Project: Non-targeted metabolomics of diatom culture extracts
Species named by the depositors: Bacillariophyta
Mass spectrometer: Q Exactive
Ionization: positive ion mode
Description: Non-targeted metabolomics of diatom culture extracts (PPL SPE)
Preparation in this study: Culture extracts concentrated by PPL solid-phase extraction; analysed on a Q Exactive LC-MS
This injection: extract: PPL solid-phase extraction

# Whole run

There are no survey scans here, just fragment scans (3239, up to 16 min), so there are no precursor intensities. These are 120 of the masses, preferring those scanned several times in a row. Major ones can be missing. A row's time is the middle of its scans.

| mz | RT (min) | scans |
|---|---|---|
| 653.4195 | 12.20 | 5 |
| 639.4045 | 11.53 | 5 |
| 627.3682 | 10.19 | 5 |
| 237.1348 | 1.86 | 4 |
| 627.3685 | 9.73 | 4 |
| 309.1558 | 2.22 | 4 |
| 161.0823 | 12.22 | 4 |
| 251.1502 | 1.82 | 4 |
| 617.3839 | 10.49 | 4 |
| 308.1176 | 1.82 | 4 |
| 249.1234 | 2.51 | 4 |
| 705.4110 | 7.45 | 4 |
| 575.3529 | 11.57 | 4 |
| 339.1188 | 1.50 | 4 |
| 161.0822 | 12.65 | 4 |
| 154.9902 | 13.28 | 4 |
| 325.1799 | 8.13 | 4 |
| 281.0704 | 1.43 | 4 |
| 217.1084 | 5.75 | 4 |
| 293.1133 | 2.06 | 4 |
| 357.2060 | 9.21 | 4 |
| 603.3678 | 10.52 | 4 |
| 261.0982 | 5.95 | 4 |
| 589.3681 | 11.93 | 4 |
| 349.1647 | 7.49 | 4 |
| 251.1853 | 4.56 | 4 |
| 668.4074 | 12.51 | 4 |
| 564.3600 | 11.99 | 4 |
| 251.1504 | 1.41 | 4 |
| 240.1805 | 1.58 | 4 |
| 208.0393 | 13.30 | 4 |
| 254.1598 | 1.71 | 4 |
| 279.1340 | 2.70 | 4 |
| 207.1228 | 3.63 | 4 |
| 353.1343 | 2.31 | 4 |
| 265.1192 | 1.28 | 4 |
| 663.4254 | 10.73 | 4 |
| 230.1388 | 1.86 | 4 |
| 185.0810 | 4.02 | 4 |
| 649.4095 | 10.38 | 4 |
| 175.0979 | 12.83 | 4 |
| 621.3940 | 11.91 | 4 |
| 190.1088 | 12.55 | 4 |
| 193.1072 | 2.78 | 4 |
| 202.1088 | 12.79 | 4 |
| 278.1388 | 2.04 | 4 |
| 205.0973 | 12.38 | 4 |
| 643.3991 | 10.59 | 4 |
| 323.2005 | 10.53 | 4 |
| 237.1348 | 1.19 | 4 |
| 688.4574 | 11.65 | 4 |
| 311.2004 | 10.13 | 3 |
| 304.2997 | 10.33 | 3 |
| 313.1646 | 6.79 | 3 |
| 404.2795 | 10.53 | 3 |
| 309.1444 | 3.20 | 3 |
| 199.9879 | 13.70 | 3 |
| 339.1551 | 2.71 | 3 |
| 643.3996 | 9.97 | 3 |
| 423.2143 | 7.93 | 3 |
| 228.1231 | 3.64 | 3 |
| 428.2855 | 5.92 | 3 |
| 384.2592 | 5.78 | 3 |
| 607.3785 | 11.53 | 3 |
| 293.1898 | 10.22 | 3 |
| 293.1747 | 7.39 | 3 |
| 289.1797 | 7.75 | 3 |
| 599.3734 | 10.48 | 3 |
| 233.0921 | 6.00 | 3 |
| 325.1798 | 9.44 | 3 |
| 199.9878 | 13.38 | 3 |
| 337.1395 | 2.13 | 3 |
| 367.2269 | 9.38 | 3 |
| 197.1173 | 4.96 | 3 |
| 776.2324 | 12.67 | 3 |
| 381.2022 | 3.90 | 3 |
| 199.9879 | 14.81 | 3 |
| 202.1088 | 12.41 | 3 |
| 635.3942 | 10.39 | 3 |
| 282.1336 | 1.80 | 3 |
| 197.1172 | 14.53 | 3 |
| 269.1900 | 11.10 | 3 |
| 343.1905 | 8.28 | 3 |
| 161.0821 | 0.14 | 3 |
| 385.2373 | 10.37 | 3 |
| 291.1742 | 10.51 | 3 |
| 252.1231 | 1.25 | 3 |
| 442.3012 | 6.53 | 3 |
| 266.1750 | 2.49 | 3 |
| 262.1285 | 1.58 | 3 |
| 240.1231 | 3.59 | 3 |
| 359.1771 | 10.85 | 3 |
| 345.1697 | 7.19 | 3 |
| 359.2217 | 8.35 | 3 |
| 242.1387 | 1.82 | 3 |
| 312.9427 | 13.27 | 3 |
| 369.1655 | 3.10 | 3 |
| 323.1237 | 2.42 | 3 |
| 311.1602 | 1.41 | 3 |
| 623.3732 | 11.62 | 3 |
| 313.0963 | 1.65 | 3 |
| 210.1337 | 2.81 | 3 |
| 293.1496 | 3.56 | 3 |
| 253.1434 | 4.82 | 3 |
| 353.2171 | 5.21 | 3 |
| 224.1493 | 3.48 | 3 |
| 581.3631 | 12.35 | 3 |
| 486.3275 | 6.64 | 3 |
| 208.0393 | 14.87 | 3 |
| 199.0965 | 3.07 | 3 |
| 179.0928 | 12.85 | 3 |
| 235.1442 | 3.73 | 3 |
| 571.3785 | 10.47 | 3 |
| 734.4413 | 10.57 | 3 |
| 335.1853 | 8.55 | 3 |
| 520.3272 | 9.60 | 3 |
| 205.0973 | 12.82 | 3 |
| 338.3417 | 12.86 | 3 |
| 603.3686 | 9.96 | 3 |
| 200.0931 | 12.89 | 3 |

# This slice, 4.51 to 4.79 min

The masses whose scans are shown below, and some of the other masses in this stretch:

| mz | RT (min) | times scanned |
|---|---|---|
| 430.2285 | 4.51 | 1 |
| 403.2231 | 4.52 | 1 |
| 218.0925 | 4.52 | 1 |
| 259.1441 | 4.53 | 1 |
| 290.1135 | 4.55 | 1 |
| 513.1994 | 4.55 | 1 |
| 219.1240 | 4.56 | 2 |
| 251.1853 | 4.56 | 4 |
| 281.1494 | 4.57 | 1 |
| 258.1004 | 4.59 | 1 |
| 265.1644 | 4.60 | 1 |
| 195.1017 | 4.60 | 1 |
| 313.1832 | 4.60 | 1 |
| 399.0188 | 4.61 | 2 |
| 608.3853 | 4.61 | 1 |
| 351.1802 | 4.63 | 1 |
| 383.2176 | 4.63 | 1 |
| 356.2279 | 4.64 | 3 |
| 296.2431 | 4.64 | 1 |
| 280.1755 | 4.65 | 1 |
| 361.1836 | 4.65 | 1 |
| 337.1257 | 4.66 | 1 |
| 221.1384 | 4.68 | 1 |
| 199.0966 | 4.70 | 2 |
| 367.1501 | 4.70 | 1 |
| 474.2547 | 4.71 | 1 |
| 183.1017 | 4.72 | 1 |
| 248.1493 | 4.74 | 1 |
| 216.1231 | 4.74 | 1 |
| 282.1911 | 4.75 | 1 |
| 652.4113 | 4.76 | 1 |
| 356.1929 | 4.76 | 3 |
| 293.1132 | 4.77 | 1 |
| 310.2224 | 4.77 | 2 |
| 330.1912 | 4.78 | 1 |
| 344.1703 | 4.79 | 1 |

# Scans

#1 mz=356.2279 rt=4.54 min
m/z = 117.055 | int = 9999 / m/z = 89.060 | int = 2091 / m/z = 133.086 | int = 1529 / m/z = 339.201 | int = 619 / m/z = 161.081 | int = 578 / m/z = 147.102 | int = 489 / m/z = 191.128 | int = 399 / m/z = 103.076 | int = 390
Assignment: C15H34NO8+; most likely C15H30O8 as [M+NH4]+. No structure assigned. (p = 0.98).
Peak assignments: 339.201: C15H31O8+; 161.081: C7H13O4+; 147.102: C7H15O3+; 117.055: C5H9O3+; 89.060: C4H9O2+
Chance of each structure for C15H30O8 [M+NH4]+: 0.18 CCOCCOCCOCCOCCOCCOCC(=O)OC; 0.09 COCCOCCOCCOCCOCCOCCC(=O)OC; 0.03 CCOC(=O)COCCOCCOCCOCCOCCOC; 0.70 none of these

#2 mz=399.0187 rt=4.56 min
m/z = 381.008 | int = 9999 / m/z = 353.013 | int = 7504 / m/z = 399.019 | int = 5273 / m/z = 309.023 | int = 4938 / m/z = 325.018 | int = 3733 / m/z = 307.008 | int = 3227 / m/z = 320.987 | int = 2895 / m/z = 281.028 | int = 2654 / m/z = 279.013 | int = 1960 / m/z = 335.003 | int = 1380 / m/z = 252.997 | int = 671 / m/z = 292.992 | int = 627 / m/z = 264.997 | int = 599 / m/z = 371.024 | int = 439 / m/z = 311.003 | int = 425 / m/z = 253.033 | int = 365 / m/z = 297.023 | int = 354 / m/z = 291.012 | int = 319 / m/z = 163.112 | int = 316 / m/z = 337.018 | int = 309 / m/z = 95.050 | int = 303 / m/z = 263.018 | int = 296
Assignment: C15H16BrN2O6+; most likely C15H15BrN2O6 as [M+H]+. No structure assigned. (p = 0.79).
Peak assignments: 399.019: C15H16BrN2O6+ precursor; 381.008: C15H14BrN2O5+; 371.024: C14H16BrN2O5+; 353.013: C14H14BrN2O4+; 335.003: C14H12BrN2O3+; 325.018: C13H14BrN2O3+; 320.987: C13H10BrN2O3+; 311.003: C12H12BrN2O3+; 309.023: C13H14BrN2O2+; 307.008: C13H12BrN2O2+; 292.992: C12H10BrN2O2+; 281.028: C12H14BrN2O+; 279.013: C12H12BrN2O+; 264.997: C11H10BrN2O+; 252.997: C10H10BrN2O+

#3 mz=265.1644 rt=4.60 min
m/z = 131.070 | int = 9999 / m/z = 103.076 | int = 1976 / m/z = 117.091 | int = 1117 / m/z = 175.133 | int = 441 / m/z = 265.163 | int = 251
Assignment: C12H25O6+; most likely C12H24O6 as [M+H]+. No structure assigned. (p = 0.97).
Peak assignments: 265.163: C12H25O6+ precursor; 175.133: C9H19O3+; 131.070: C6H11O3+; 117.091: C6H13O2+; 103.076: C5H11O2+
Chance of each structure for C12H24O6 [M+H]+: 0.15 CC(O)COC(C)COC(C)COC(C)C(=O)O (in silico); 0.05 2-[2-(2-hydroxypropoxy)propoxy]propyl 2-hydroxypropanoate, CC(O)COC(C)COC(C)COC(=O)C(C)O; 0.03 18-Crown-6, C1COCCOCCOCCOCCOCCO1; 0.77 none of these

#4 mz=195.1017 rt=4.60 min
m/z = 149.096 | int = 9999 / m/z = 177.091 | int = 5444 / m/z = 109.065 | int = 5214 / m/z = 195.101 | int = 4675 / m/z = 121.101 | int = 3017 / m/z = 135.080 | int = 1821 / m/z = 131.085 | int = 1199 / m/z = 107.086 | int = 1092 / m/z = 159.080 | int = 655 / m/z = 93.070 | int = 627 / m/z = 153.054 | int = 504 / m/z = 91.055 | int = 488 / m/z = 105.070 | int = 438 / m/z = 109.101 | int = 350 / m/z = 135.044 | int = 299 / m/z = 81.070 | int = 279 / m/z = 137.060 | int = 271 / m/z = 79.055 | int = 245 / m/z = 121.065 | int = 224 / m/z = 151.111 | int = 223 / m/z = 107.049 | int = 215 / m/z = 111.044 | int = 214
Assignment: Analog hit: Terrecyclic Acid | C=C1C(=O)CC2C3CCC(C(=O)O)C12CC3(C)C | [M+H]+ | delta -54.0470 | -C4H6. That gives C11H14O3 ([M+H]+). The formula is firmer than the structure.
Peak assignments: 195.101: C11H15O3+ precursor; 177.091: C11H13O2+; 159.080: C11H11O+; 131.085: C10H11+; 121.065: C8H9O+; 111.044: C6H7O2+; 109.065: C7H9O+; 107.086: C8H11+; 107.049: C7H7O+; 105.070: C8H9+; 93.070: C7H9+; 91.055: C7H7+; 81.070: C6H9+; 79.055: C6H7+

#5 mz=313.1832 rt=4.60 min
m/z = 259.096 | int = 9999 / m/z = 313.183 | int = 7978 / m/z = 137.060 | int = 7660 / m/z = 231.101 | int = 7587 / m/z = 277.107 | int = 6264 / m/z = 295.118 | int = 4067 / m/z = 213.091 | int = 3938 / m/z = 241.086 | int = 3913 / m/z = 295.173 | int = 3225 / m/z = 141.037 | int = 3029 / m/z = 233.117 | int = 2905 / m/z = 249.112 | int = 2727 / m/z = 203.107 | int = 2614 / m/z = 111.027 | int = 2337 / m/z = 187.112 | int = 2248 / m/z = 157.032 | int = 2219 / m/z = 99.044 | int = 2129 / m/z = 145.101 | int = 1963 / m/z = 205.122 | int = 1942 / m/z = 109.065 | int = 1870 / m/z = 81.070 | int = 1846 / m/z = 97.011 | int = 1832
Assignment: Best ion formula, uncertain: C17H29O3S+. This scan alone may not settle the call. (p = 0.83).
Peak assignments: 313.183: C17H29O3S+ precursor; 295.173: C17H27O2S+; 205.122: C13H17O2+; 157.032: C7H9O2S+; 141.037: C7H9OS+; 137.060: C8H9O2+; 111.027: C6H7S+; 109.065: C7H9O+; 99.044: C5H7O2+; 97.011: C5H5S+; 81.070: C6H9+

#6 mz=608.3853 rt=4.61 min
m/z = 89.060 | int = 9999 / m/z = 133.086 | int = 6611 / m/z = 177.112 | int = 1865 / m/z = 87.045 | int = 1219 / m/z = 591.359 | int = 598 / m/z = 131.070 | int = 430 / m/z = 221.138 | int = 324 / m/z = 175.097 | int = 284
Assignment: C26H54O14, seen as [M+NH4]+; assigned to HO-PEG13-OH, OCCOCCOCCOCCOCCOCCOCCOCCOCCOCCOCCOCCOCCO. (p = 0.97). Likely class: Organooxygen compounds.
Peak assignments: 591.359: C26H55O14+; 177.112: C8H17O4+ (*CCOCCOCCOCCO); 131.070: C6H11O3+; 89.060: C4H9O2+ (*CCOCCO); 87.045: C4H7O2+
Chance of each structure for C26H54O14 [M+NH4]+: 0.97 HO-PEG13-OH, OCCOCCOCCOCCOCCOCCOCCOCCOCCOCCOCCOCCOCCO; 0.03 none of these

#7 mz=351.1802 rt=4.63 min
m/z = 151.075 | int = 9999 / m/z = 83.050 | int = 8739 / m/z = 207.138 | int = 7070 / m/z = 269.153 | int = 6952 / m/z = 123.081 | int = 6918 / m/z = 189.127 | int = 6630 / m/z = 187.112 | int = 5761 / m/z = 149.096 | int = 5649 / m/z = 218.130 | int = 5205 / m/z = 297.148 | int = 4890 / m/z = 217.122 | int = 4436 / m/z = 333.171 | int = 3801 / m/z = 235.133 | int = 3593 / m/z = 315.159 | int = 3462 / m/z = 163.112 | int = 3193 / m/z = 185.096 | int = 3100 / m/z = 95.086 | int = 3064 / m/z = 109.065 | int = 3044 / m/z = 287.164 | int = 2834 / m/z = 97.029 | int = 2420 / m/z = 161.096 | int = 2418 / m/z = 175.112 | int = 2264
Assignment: C19H27O6+; most likely C19H26O6 as [M+H]+. No structure assigned. (p = 0.95).
Peak assignments: 315.159: C19H23O4+; 297.148: C19H21O3+; 287.164: C18H23O3+; 269.153: C18H21O2+; 235.133: C14H19O3+; 218.130: C14H18O2+•; 217.122: C14H17O2+; 207.138: C13H19O2+; 189.127: C13H17O+; 187.112: C13H15O+; 185.096: C13H13O+; 175.112: C12H15O+; 163.112: C11H15O+; 161.096: C11H13O+; 151.075: C9H11O2+; 109.065: C7H9O+; 97.029: C5H5O2+; 95.086: C7H11+; 83.050: C5H7O+

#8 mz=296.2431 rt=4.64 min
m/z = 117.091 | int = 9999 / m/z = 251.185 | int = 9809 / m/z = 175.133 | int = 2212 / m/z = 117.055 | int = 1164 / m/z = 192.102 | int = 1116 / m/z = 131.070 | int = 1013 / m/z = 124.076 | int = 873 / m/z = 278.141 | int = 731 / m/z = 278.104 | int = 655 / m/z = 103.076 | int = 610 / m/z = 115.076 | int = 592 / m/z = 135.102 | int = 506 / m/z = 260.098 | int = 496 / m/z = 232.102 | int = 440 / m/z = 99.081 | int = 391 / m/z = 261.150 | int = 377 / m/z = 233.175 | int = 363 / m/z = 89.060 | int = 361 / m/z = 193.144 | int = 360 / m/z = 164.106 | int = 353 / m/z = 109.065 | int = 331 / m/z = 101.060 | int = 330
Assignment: C14H34NO5+; most likely C14H30O5 as [M+NH4]+. No structure assigned. (p = 0.92).
Peak assignments: 251.185: C12H27O5+; 135.102: C6H15O3+; 131.070: C6H11O3+; 117.091: C6H13O2+; 117.055: C5H9O3+; 115.076: C6H11O2+; 103.076: C5H11O2+

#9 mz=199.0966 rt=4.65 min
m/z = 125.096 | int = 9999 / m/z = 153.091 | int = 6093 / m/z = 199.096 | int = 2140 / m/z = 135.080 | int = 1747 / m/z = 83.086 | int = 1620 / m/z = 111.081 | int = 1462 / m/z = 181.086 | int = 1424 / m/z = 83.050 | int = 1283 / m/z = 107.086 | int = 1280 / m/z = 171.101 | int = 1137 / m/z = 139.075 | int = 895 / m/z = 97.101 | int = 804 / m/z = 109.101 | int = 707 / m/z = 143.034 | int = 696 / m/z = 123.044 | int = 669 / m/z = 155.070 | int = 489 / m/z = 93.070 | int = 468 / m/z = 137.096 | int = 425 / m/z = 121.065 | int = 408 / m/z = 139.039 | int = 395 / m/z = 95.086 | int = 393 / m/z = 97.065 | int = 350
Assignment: C10H15O4+; most likely C10H14O4 as [M+H]+. No structure assigned. (p = 0.89).
Peak assignments: 199.096: C10H15O4+ precursor; 181.086: C10H13O3+; 171.101: C9H15O3+; 155.070: C8H11O3+; 153.091: C9H13O2+; 143.034: C6H7O4+; 139.075: C8H11O2+; 137.096: C9H13O+; 125.096: C8H13O+; 123.044: C7H7O2+; 121.065: C8H9O+; 111.081: C7H11O+; 109.101: C8H13+; 107.086: C8H11+; 97.101: C7H13+; 93.070: C7H9+; 83.086: C6H11+; 83.050: C5H7O+

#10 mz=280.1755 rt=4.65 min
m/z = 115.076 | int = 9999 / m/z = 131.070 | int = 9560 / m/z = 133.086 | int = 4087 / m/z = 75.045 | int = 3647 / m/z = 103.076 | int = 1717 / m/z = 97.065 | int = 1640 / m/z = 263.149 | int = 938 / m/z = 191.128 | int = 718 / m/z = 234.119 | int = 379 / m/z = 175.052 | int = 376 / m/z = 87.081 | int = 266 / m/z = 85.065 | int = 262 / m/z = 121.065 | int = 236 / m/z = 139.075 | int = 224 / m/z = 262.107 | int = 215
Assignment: C12H26NO6+; most likely C12H22O6 as [M+NH4]+. No structure assigned. (p = 0.99).
Peak assignments: 263.149: C12H23O6+; 191.128: C9H19O4+; 131.070: C6H11O3+; 115.076: C6H11O2+; 103.076: C5H11O2+; 97.065: C6H9O+; 75.045: C3H7O2+

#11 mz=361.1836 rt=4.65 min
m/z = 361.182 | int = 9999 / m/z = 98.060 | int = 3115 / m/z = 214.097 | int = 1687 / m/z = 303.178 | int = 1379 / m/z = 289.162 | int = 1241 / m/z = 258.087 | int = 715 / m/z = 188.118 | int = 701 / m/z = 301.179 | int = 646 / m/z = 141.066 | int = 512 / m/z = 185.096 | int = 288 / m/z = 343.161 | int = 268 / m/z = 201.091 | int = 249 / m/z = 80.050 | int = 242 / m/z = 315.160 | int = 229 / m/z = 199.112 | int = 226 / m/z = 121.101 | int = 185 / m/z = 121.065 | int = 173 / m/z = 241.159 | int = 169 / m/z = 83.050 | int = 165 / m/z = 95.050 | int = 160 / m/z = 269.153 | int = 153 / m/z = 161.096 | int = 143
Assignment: Appears at about the same time as scan 1, and the two masses fit one molecule, C15H30O8, as [M+NH4]+ there and [M+Na]+ here. So this ion is probably C15H30NaO8+.

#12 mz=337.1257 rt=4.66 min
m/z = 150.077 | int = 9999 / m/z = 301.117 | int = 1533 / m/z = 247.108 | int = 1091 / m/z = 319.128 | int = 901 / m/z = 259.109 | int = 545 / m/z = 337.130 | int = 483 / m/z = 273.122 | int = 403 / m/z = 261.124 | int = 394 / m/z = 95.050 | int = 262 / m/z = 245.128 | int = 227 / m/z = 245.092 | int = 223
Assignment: Fragments with one fitting formula: 150.077 C6H8N5+. Formula candidates: C13H17N6O5+, score 0.12. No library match.

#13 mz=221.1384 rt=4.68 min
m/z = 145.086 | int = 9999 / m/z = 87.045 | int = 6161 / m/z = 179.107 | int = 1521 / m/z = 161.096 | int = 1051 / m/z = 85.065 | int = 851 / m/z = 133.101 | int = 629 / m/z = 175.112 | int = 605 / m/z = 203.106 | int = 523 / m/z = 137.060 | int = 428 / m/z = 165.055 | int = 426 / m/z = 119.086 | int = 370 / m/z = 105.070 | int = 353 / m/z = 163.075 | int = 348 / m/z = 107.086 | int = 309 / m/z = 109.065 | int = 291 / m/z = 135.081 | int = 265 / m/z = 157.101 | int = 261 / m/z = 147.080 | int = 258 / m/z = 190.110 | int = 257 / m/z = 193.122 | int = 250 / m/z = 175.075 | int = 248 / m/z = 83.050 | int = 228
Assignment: C10H21O5+; most likely C10H20O5 as [M+H]+. No structure assigned. (p = 0.95).
Peak assignments: 137.060: C8H9O2+; 87.045: C4H7O2+; 85.065: C5H9O+

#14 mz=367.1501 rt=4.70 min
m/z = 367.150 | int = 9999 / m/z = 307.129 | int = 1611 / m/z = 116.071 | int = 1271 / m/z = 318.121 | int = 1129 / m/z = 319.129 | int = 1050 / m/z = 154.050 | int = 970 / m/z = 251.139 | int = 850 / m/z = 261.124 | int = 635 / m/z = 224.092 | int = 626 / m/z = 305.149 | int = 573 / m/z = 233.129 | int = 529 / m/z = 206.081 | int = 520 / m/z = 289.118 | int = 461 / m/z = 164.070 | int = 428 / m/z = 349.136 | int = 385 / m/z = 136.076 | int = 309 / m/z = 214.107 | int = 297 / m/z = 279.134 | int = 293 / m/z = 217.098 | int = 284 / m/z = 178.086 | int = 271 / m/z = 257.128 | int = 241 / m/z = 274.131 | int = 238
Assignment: C17H23N2O7+; most likely C17H22N2O7 as [M+H]+. No structure assigned. (p = 0.93).
Peak assignments: 367.150: C17H23N2O7+ precursor; 319.129: C16H19N2O5+; 318.121: C16H18N2O5+•; 307.129: C15H19N2O5+; 305.149: C16H21N2O4+; 289.118: C15H17N2O4+; 279.134: C14H19N2O4+; 274.131: C15H18N2O3+•; 261.124: C14H17N2O3+; 257.128: C15H17N2O2+; 251.139: C13H19N2O3+; 233.129: C13H17N2O2+; 224.092: C11H14NO4+; 217.098: C12H13N2O2+; 214.107: C10H16NO4+; 206.081: C11H12NO3+; 178.086: C10H12NO2+; 164.070: C9H10NO2+; 154.050: C7H8NO3+; 136.076: C8H10NO+; 116.071: C5H10NO2+

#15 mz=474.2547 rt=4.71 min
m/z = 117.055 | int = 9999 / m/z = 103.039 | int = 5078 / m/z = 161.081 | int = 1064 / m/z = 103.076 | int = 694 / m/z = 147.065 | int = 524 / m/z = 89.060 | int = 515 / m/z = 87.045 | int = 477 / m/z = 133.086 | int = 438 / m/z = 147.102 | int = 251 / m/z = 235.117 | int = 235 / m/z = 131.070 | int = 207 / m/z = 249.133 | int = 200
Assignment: [M+NH4]+ of C19H36O12, probably COC(=O)COCCOCCOCCOCCOCCOCCOCCOCC(=O)O. (p = 0.72). Likely class: Carboxylic acids and derivatives.
Peak assignments: 161.081: C7H13O4+ (*CCOCCOCC(=O)OC); 147.065: C6H11O4+; 117.055: C5H9O3+ (*CCOCC(=O)OC); 103.076: C5H11O2+; 103.039: C4H7O3+; 89.060: C4H9O2+; 87.045: C4H7O2+
Chance of each structure for C19H36O12 [M+NH4]+: 0.72 COC(=O)COCCOCCOCCOCCOCCOCCOCCOCC(=O)O; 0.28 none of these

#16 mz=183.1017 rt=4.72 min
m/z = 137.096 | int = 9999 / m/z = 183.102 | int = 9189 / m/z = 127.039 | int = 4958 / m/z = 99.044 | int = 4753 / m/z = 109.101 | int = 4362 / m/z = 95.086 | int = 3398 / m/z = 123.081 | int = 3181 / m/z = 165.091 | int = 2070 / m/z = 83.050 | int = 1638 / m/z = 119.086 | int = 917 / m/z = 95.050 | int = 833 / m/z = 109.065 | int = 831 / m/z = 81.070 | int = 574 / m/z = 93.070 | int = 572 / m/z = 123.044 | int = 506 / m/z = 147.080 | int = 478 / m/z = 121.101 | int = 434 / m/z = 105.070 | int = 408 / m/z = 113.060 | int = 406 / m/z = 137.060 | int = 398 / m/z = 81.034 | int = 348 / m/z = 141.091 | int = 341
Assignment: Ion formula C10H15O3+; adduct and structure open. (p = 1.00).
Peak assignments: 183.102: C10H15O3+ precursor; 165.091: C10H13O2+; 147.080: C10H11O+; 137.096: C9H13O+; 127.039: C6H7O3+; 123.044: C7H7O2+; 119.086: C9H11+; 113.060: C6H9O2+; 109.101: C8H13+; 109.065: C7H9O+; 105.070: C8H9+; 99.044: C5H7O2+; 95.086: C7H11+; 95.050: C6H7O+; 93.070: C7H9+; 83.050: C5H7O+; 81.070: C6H9+

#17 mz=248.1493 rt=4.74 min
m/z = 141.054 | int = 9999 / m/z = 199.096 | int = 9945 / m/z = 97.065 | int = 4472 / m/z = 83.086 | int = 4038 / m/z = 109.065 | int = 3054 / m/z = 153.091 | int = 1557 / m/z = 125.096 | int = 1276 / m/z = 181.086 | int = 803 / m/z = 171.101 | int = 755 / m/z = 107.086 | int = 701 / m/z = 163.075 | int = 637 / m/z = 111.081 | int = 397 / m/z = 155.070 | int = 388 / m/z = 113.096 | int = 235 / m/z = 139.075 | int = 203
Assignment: C11H22NO5+; most likely C11H18O5 as [M+NH4]+. No structure assigned. (p = 0.99).
Peak assignments: 199.096: C10H15O4+; 181.086: C10H13O3+; 171.101: C9H15O3+; 163.075: C10H11O2+; 153.091: C9H13O2+; 125.096: C8H13O+; 109.065: C7H9O+; 107.086: C8H11+; 97.065: C6H9O+; 83.086: C6H11+

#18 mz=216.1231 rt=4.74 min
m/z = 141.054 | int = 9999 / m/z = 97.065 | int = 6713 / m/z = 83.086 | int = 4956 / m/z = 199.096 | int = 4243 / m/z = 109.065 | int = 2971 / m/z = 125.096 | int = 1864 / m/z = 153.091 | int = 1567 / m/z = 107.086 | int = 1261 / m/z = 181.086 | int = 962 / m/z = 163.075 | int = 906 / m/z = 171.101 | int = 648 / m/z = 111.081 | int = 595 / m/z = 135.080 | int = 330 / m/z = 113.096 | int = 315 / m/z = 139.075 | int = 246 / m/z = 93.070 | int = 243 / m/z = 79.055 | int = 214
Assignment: Elutes with scan 9, and the two masses fit one molecule, C10H14O4, as [M+H]+ there and [M+NH4]+ here. The ion is then C10H18NO4+.
Peak assignments: 199.096: C10H15O4+; 181.086: C10H13O3+; 171.101: C9H15O3+; 163.075: C10H11O2+; 153.091: C9H13O2+; 141.054: C7H9O3+; 125.096: C8H13O+; 111.081: C7H11O+; 109.065: C7H9O+; 107.086: C8H11+; 97.065: C6H9O+; 83.086: C6H11+

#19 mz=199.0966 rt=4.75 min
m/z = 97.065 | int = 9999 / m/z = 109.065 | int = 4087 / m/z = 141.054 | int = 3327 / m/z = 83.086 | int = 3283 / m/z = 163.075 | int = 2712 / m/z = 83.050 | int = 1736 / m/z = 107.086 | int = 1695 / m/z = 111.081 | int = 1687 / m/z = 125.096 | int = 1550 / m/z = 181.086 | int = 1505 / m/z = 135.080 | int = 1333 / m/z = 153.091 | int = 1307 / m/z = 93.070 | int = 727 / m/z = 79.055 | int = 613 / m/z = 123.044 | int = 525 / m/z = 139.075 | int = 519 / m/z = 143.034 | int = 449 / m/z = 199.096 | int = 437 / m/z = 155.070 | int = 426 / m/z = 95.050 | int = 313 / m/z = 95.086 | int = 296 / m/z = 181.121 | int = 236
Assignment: Ion formula C10H15O4+; adduct and structure open. (p = 1.00).
Peak assignments: 199.096: C10H15O4+ precursor; 181.086: C10H13O3+; 163.075: C10H11O2+; 155.070: C8H11O3+; 153.091: C9H13O2+; 143.034: C6H7O4+; 141.054: C7H9O3+; 139.075: C8H11O2+; 125.096: C8H13O+; 123.044: C7H7O2+; 111.081: C7H11O+; 109.065: C7H9O+; 107.086: C8H11+; 97.065: C6H9O+; 93.070: C7H9+; 83.086: C6H11+; 83.050: C5H7O+; 79.055: C6H7+

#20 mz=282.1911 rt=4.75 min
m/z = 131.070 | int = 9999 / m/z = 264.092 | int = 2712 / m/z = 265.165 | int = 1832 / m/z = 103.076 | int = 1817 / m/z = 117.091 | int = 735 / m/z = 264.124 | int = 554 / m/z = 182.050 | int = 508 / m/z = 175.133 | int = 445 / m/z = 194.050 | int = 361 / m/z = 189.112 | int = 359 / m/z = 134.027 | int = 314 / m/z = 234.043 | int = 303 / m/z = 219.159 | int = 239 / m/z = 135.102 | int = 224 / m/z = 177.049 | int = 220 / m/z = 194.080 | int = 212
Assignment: C12H28NO6+; most likely C12H24O6 as [M+NH4]+. No structure assigned. (p = 0.90).
Peak assignments: 265.165: C12H25O6+; 175.133: C9H19O3+; 131.070: C6H11O3+; 117.091: C6H13O2+; 103.076: C5H11O2+
Chance of each structure for C12H24O6 [M+NH4]+: 0.14 CC(O)COC(C)COC(C)COC(C)C(=O)O (in silico); 0.86 none of these

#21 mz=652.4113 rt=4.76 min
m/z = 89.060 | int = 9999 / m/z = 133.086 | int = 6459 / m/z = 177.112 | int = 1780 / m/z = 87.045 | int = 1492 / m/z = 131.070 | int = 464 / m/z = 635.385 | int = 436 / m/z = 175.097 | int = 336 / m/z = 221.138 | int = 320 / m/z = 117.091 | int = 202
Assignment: [M+NH4]+ of C28H58O15, probably HO-PEG14-OH, OCCOCCOCCOCCOCCOCCOCCOCCOCCOCCOCCOCCOCCOCCO. (p = 0.86). Likely class: Organooxygen compounds.
Peak assignments: 635.385: C28H59O15+; 177.112: C8H17O4+ (*CCOCCOCCOCCO); 131.070: C6H11O3+; 89.060: C4H9O2+ (*CCOCCO); 87.045: C4H7O2+
Chance of each structure for C28H58O15 [M+NH4]+: 0.86 HO-PEG14-OH, OCCOCCOCCOCCOCCOCCOCCOCCOCCOCCOCCOCCOCCOCCO; 0.14 none of these

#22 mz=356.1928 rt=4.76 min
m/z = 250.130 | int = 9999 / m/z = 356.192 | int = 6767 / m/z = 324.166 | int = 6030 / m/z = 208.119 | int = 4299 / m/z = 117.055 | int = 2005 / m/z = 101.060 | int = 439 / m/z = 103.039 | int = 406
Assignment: Neutral losses: CH4O to 324.166. Fragments with one fitting formula: 117.055 C5H9O3+. Formula: undetermined. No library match.

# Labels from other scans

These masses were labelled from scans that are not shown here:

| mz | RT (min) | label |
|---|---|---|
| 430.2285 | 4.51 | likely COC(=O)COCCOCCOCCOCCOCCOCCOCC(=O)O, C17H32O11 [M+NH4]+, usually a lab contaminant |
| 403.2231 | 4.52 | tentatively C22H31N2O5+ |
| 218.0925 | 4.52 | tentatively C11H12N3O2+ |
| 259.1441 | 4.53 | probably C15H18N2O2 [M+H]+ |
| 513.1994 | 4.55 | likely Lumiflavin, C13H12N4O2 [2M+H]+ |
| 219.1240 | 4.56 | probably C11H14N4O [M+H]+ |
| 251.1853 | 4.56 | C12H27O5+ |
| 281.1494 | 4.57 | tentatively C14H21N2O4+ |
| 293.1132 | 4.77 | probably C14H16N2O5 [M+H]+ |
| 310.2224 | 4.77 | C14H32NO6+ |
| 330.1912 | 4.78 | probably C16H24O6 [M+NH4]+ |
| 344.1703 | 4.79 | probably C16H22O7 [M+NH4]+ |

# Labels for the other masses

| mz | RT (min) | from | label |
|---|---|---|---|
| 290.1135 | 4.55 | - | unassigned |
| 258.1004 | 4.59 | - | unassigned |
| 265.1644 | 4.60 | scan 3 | probably C12H24O6 [M+H]+ |
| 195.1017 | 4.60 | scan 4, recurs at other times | probably C11H14O3 [M+H]+ (perhaps background, or a peak's tail) |
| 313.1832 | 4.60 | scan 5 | tentatively C17H29O3S+ |
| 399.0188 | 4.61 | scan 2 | probably C15H15BrN2O6 [M+H]+ |
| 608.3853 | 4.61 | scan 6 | HO-PEG13-OH, C26H54O14 [M+NH4]+, usually a lab contaminant |
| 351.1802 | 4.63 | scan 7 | probably C19H26O6 [M+H]+ |
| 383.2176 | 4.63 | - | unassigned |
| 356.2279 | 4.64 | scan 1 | probably C15H30O8 [M+NH4]+ |
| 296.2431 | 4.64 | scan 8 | probably C14H30O5 [M+NH4]+ |
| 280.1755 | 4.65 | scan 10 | probably C12H22O6 [M+NH4]+ |
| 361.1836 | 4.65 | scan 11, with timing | probably [M+Na]+ of the molecule that gives 356.2279 (C15H30O8) |
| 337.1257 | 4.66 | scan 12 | unassigned |
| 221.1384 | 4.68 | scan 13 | probably C10H20O5 [M+H]+ |
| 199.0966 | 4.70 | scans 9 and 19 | probably C10H14O4 [M+H]+ |
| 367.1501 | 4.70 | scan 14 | probably C17H22N2O7 [M+H]+ |
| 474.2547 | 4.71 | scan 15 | likely COC(=O)COCCOCCOCCOCCOCCOCCOCCOCC(=O)O, C19H36O12 [M+NH4]+, usually a lab contaminant |
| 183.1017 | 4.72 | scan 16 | C10H15O3+ |
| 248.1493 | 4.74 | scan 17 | probably C11H18O5 [M+NH4]+ |
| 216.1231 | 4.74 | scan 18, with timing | probably [M+NH4]+ of the molecule that gives 199.0966 (C10H14O4) |
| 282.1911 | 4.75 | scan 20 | probably C12H24O6 [M+NH4]+ |
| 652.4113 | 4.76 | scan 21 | likely HO-PEG14-OH, C28H58O15 [M+NH4]+, usually a lab contaminant |
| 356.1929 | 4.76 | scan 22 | unassigned |

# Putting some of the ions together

- At 4.64 min, 2 masses probably come from one molecule, C15H30O8: 356.2279 [M+NH4]+ and 361.1836 [M+Na]+.
- At 4.70 min, 2 masses probably come from one molecule, C10H14O4: 199.0966 [M+H]+ and 216.1231 [M+NH4]+.